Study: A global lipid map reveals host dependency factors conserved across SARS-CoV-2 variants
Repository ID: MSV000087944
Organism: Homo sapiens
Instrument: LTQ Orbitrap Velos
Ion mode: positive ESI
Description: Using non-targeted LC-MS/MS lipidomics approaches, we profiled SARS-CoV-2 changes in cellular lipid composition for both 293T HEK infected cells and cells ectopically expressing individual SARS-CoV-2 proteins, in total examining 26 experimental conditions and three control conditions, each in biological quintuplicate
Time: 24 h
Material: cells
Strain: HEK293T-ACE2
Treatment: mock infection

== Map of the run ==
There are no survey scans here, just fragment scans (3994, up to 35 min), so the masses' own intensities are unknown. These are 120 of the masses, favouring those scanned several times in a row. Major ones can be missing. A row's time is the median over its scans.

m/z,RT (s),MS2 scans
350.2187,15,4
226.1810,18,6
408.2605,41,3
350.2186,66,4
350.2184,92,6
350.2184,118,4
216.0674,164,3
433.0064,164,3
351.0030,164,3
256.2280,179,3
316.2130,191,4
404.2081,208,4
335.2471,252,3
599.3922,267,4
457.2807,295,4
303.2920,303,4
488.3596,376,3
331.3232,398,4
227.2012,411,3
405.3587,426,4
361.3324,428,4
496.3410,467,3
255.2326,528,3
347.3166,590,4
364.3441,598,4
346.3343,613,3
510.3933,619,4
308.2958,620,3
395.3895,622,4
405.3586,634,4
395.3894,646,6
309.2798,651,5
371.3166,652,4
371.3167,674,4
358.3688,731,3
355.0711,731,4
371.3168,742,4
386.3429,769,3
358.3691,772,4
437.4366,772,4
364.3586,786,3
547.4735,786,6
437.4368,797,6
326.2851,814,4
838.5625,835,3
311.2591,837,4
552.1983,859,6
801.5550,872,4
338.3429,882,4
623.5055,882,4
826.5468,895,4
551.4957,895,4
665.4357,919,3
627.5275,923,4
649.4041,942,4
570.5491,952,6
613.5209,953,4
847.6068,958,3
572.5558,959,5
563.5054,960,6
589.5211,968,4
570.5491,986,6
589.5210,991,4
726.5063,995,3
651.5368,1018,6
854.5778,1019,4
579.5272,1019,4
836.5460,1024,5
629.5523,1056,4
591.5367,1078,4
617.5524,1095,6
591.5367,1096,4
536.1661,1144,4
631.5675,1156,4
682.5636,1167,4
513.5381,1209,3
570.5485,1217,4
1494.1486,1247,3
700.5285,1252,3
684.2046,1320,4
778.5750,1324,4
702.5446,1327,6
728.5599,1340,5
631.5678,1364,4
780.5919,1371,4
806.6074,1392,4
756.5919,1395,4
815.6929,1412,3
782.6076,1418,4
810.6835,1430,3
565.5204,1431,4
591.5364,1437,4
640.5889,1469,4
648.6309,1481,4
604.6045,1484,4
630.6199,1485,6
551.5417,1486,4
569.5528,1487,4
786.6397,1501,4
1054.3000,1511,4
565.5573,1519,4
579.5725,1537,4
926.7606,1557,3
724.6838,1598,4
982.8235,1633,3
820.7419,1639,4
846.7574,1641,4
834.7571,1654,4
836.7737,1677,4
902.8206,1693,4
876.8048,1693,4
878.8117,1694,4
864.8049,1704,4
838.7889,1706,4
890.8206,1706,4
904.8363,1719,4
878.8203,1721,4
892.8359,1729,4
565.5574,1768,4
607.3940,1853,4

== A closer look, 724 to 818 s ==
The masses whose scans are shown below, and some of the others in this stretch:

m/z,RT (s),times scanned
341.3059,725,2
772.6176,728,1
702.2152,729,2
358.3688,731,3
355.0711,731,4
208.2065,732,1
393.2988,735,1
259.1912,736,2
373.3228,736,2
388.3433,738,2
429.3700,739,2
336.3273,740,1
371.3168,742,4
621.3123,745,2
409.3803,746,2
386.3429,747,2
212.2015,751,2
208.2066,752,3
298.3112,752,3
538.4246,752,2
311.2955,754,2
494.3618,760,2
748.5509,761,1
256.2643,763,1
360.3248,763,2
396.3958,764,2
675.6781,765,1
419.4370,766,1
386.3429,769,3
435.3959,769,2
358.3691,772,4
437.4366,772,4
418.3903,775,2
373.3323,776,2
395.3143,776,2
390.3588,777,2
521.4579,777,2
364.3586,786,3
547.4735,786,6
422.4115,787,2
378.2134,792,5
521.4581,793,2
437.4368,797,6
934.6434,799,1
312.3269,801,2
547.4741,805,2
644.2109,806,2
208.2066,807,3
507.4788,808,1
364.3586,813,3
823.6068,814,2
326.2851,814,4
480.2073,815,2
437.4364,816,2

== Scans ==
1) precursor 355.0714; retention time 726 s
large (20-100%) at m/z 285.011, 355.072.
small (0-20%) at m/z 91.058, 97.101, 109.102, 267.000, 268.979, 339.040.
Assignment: Reads as siloxane background ion. Estimated probability 0.95.

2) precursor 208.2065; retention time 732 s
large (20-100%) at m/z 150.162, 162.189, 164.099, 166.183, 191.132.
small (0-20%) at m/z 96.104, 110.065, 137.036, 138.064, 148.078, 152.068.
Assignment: Ion formula probably C14H26N+. Much of the strong signal is not assigned to this ion.

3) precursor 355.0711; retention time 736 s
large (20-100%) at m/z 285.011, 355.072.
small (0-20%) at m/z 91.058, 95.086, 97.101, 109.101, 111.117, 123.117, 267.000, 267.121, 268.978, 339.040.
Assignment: Reads as siloxane background ion. Estimated probability 0.95.

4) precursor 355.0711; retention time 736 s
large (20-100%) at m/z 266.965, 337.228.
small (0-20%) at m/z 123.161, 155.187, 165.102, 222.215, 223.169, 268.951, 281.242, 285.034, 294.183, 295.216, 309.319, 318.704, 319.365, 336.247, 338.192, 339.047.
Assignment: Reads as siloxane background ion. This scan alone may not settle the call. Estimated probability 0.93.

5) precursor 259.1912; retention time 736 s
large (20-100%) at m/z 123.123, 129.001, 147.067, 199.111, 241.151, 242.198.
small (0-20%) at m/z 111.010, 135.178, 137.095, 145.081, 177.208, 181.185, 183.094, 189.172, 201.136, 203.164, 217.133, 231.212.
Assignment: Ion formula probably C14H27O4+. This scan alone may not settle the call. Much of the strong signal is not assigned to this ion.

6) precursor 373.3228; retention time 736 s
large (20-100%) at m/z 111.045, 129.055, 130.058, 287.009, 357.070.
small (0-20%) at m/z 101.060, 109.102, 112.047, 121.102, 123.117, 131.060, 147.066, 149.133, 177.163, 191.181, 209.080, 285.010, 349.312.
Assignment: Small ions: 149.133 C11H17+, 129.055 C6H9O3+, 123.117 C9H15+, 121.102 C9H13+, 111.045 C6H7O2+, 109.102 C8H13+.

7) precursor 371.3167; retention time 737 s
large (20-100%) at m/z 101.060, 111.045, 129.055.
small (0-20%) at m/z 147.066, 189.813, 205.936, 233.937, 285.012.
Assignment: [M+H]+ of C22H42O4, probably Di(2-ethylhexyl) adipate, CCCCC(CC)COC(=O)CCCCC(=O)OCC(CC)CCCC. Estimated probability 0.76. Likely class: Fatty Acyls.
Possible structures for C22H42O4 [M+H]+ (probability): Di(2-ethylhexyl) adipate, CCCCC(CC)COC(=O)CCCCC(=O)OCC(CC)CCCC: 76% | Dioctyl adipate, CCCCCCCCOC(=O)CCCCC(=O)OCCCCCCCC: 7% | none of these: 17%
Assigned peaks: 147.066 C6H11O4+ | 129.055 C6H9O3+ | 111.045 C6H7O2+ | 101.060 C5H9O2+

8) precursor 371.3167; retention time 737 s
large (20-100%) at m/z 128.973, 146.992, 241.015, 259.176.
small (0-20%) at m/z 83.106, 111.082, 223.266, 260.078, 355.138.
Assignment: Composition C22H43O4+; not identified further. This scan alone may not settle the call. Much of the strong signal is not assigned to this ion.

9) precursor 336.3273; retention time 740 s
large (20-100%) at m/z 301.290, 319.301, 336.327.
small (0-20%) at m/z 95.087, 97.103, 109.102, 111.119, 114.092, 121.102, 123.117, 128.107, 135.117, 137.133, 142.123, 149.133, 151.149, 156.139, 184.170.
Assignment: Composition C22H42NO+; not identified further. Estimated probability 0.99.
Assigned peaks: 336.327 C22H42NO+ (precursor) | 319.301 C22H39O+ (NH3 lost) | 301.290 C22H37+ (H2O + NH3 lost) | 184.170 C11H22NO+ (C11H20 lost) | 156.139 C9H18NO+ (C13H24 lost) | 151.149 C11H19+ (C11H23NO lost) | 149.133 C11H17+ (C11H25NO lost) | 142.123 C8H16NO+ (C14H26 lost) | 137.133 C10H17+ (C12H25NO lost) | 135.117 C10H15+ | 128.107 C7H14NO+ | 123.117 C9H15+ | 121.102 C9H13+ | 114.092 C6H12NO+ | 109.102 C8H13+

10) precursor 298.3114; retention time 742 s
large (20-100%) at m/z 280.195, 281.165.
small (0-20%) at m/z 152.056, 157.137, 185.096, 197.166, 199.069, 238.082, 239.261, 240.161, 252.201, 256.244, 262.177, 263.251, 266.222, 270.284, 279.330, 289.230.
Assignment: Ion formula probably C19H40NO+. Much of the strong signal is not assigned to this ion.

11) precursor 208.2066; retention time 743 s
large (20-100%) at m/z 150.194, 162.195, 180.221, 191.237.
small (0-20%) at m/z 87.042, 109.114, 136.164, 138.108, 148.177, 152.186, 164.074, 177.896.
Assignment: Ion formula probably C14H26N+. Much of the strong signal is not assigned to this ion.

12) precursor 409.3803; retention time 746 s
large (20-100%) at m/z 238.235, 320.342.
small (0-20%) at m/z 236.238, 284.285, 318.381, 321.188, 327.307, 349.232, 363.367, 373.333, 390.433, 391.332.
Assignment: Ion formula probably C25H49N2O2+. This scan alone may not settle the call.

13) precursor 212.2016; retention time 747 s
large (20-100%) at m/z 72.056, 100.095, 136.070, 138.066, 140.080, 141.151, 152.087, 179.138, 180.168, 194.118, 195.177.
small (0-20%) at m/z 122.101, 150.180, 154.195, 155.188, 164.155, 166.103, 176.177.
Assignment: Ion formula probably C13H26NO+. Much of the strong signal is not assigned to this ion.

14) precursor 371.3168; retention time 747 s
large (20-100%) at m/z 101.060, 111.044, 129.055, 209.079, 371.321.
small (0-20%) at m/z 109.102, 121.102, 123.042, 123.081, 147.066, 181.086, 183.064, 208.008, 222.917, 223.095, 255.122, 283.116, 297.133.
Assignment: Small ions: 129.055 C6H9O3+, 123.081 C8H11O+, 121.102 C9H13+, 111.044 C6H7O2+, 109.102 C8H13+, 101.060 C5H9O2+.

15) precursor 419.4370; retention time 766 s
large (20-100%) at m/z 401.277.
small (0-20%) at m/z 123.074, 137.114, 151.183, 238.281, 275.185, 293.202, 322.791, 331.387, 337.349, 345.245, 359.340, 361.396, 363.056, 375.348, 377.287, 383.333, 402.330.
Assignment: Ion formula probably C28H55N2+. This scan alone may not settle the call.

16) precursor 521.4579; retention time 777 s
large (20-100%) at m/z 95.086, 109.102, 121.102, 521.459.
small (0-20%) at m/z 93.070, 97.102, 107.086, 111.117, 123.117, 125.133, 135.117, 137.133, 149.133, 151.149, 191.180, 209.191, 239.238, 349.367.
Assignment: Composition C33H61O4+; not identified further. Estimated probability 1.00. Likely class: Glycerolipids.
Assigned peaks: 521.459 C33H61O4+ (precursor) | 239.238 C16H31O+ | 209.191 C14H25O+ | 191.180 C14H23+ | 151.149 C11H19+ | 149.133 C11H17+ | 137.133 C10H17+ | 135.117 C10H15+ | 125.133 C9H17+ | 123.117 C9H15+ | 121.102 C9H13+ | 111.117 C8H15+ | 109.102 C8H13+ | 107.086 C8H11+ | 97.102 C7H13+ | 95.086 C7H11+ | 93.070 C7H9+

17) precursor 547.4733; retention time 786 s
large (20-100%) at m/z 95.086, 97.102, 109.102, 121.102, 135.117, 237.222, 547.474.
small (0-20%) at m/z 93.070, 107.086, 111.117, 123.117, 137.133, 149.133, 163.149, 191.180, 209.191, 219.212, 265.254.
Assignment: Ion C35H63O4+, likely [M+H-H2O]+ of C35H64O5; structure open. Estimated probability 0.92. Likely class: Glycerolipids.
Assigned peaks: 547.474 C35H63O4+ (precursor) | 265.254 C18H33O+ | 237.222 C16H29O+ | 219.212 C16H27+ | 209.191 C14H25O+ | 191.180 C14H23+ | 163.149 C12H19+ | 149.133 C11H17+ | 137.133 C10H17+ | 135.117 C10H15+ | 123.117 C9H15+ | 121.102 C9H13+ | 111.117 C8H15+ | 109.102 C8H13+ | 107.086 C8H11+ | 97.102 C7H13+ | 95.086 C7H11+ | 93.070 C7H9+

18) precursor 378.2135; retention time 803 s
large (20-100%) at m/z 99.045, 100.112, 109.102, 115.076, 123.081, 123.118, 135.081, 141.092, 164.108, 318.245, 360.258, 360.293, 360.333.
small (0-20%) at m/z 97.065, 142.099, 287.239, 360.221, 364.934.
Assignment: Small ions: 164.108 C10H14NO+, 141.092 C8H13O2+, 135.081 C9H11O+, 123.081 C8H11O+, 115.076 C6H11O2+, 109.102 C8H13+, 100.112 C6H14N+, 99.045 C5H7O2+, 97.065 C6H9O+.

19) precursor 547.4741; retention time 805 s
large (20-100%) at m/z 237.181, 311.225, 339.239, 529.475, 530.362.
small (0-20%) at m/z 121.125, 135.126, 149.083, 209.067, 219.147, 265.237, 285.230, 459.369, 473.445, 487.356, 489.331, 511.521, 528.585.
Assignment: Composition C35H63O4+; not identified further. This scan alone may not settle the call. Much of the strong signal is not assigned to this ion.

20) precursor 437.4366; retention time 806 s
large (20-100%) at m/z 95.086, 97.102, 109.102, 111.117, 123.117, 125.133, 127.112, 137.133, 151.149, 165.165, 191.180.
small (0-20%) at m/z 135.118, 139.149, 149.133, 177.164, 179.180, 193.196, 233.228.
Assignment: Ion C29H57O2+, likely [M+H]+ of C29H56O2; structure open. Estimated probability 0.86.
Assigned peaks: 233.228 C17H29+ | 193.196 C14H25+ | 191.180 C14H23+ | 179.180 C13H23+ | 177.164 C13H21+ | 165.165 C12H21+ | 151.149 C11H19+ | 149.133 C11H17+ | 139.149 C10H19+ | 137.133 C10H17+ | 135.118 C10H15+ | 127.112 C8H15O+ | 125.133 C9H17+ | 123.117 C9H15+ | 111.117 C8H15+ | 109.102 C8H13+ | 97.102 C7H13+ | 95.086 C7H11+

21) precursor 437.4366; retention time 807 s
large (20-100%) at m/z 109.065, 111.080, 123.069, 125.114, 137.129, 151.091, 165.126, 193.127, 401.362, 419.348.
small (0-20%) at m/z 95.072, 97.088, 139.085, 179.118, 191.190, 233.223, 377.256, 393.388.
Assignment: Composition C29H57O2+; not identified further. This scan alone may not settle the call. Much of the strong signal is not assigned to this ion.

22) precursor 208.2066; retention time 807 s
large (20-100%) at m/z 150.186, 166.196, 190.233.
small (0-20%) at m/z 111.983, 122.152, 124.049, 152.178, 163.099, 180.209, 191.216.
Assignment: Ion formula probably C14H26N+. Much of the strong signal is not assigned to this ion.

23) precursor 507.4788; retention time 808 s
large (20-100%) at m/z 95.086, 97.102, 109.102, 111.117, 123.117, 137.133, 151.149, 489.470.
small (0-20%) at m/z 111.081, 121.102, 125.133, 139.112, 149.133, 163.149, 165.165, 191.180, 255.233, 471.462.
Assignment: Composition C33H63O3+; not identified further. Estimated probability 0.98.
Assigned peaks: 489.470 C33H61O2+ (H2O lost) | 255.233 C16H31O2+ | 191.180 C14H23+ | 165.165 C12H21+ | 163.149 C12H19+ | 151.149 C11H19+ | 149.133 C11H17+ | 139.112 C9H15O+ | 137.133 C10H17+ | 125.133 C9H17+ | 123.117 C9H15+ | 121.102 C9H13+ | 111.117 C8H15+ | 111.081 C7H11O+ | 109.102 C8H13+ | 97.102 C7H13+ | 95.086 C7H11+

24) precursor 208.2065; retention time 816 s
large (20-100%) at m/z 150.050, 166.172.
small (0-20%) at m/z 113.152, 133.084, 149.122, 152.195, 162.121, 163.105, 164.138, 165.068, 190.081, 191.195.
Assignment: Composition C14H26N+; not identified further. Much of the strong signal is not assigned to this ion.

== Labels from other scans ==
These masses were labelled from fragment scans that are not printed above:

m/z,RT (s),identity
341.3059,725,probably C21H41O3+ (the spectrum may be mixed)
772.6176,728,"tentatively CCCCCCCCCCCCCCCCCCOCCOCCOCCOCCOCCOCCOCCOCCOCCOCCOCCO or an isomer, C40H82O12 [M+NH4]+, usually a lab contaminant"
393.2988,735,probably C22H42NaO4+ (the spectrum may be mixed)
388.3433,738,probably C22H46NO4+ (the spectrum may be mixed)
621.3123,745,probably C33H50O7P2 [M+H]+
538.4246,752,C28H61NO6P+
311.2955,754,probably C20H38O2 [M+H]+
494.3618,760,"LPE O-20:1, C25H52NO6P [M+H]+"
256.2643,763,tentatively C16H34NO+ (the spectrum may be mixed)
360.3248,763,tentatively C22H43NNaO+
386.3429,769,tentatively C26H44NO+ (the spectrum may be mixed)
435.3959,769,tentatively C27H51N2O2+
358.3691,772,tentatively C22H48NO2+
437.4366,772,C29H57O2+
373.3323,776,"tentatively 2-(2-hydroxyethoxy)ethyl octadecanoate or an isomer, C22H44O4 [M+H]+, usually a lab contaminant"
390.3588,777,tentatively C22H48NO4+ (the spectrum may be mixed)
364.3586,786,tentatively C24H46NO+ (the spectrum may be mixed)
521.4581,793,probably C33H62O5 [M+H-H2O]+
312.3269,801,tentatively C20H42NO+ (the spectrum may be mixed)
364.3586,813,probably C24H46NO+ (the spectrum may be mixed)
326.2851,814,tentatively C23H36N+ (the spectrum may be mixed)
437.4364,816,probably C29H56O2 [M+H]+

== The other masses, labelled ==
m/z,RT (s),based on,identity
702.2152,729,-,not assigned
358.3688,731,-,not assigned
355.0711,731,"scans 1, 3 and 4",probably a siloxane background ion
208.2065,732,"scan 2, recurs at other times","tentatively C14H26N+ (the spectrum may be mixed) (perhaps background, or a peak's tail)"
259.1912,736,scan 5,tentatively C14H27O4+ (the spectrum may be mixed)
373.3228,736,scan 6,not assigned
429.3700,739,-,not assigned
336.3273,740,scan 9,C22H42NO+
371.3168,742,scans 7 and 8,"likely Di(2-ethylhexyl) adipate, C22H42O4 [M+H]+, usually a lab contaminant"
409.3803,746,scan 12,tentatively C25H49N2O2+
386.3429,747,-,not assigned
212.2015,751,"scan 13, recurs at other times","tentatively C13H26NO+ (the spectrum may be mixed) (perhaps background, or a peak's tail)"
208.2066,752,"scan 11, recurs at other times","tentatively C14H26N+ (the spectrum may be mixed) (perhaps background, or a peak's tail)"
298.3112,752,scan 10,tentatively C19H40NO+ (the spectrum may be mixed)
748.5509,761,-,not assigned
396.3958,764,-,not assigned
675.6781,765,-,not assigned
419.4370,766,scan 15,tentatively C28H55N2+
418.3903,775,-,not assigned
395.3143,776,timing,"probably [M+Na]+ of the molecule that gives 373.3323 (tentatively 2-(2-hydroxyethoxy)ethyl octadecanoate or an isomer), usually a lab contaminant"
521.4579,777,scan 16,C33H61O4+
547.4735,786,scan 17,probably C35H64O5 [M+H-H2O]+
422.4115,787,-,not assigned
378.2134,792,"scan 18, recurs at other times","not assigned (perhaps background, or a peak's tail)"
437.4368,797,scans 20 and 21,probably C29H56O2 [M+H]+
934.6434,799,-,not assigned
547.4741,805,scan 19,probably C35H63O4+ (the spectrum may be mixed)
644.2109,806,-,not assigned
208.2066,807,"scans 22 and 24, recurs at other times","tentatively C14H26N+ (the spectrum may be mixed) (perhaps background, or a peak's tail)"
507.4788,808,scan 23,C33H63O3+
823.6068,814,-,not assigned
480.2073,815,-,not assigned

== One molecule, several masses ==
- At 776 s, 2 masses probably come from one molecule, tentatively 2-(2-hydroxyethoxy)ethyl octadecanoate or an isomer (C22H44O4), usually a lab contaminant: 373.3323 [M+H]+ and 395.3143 [M+Na]+.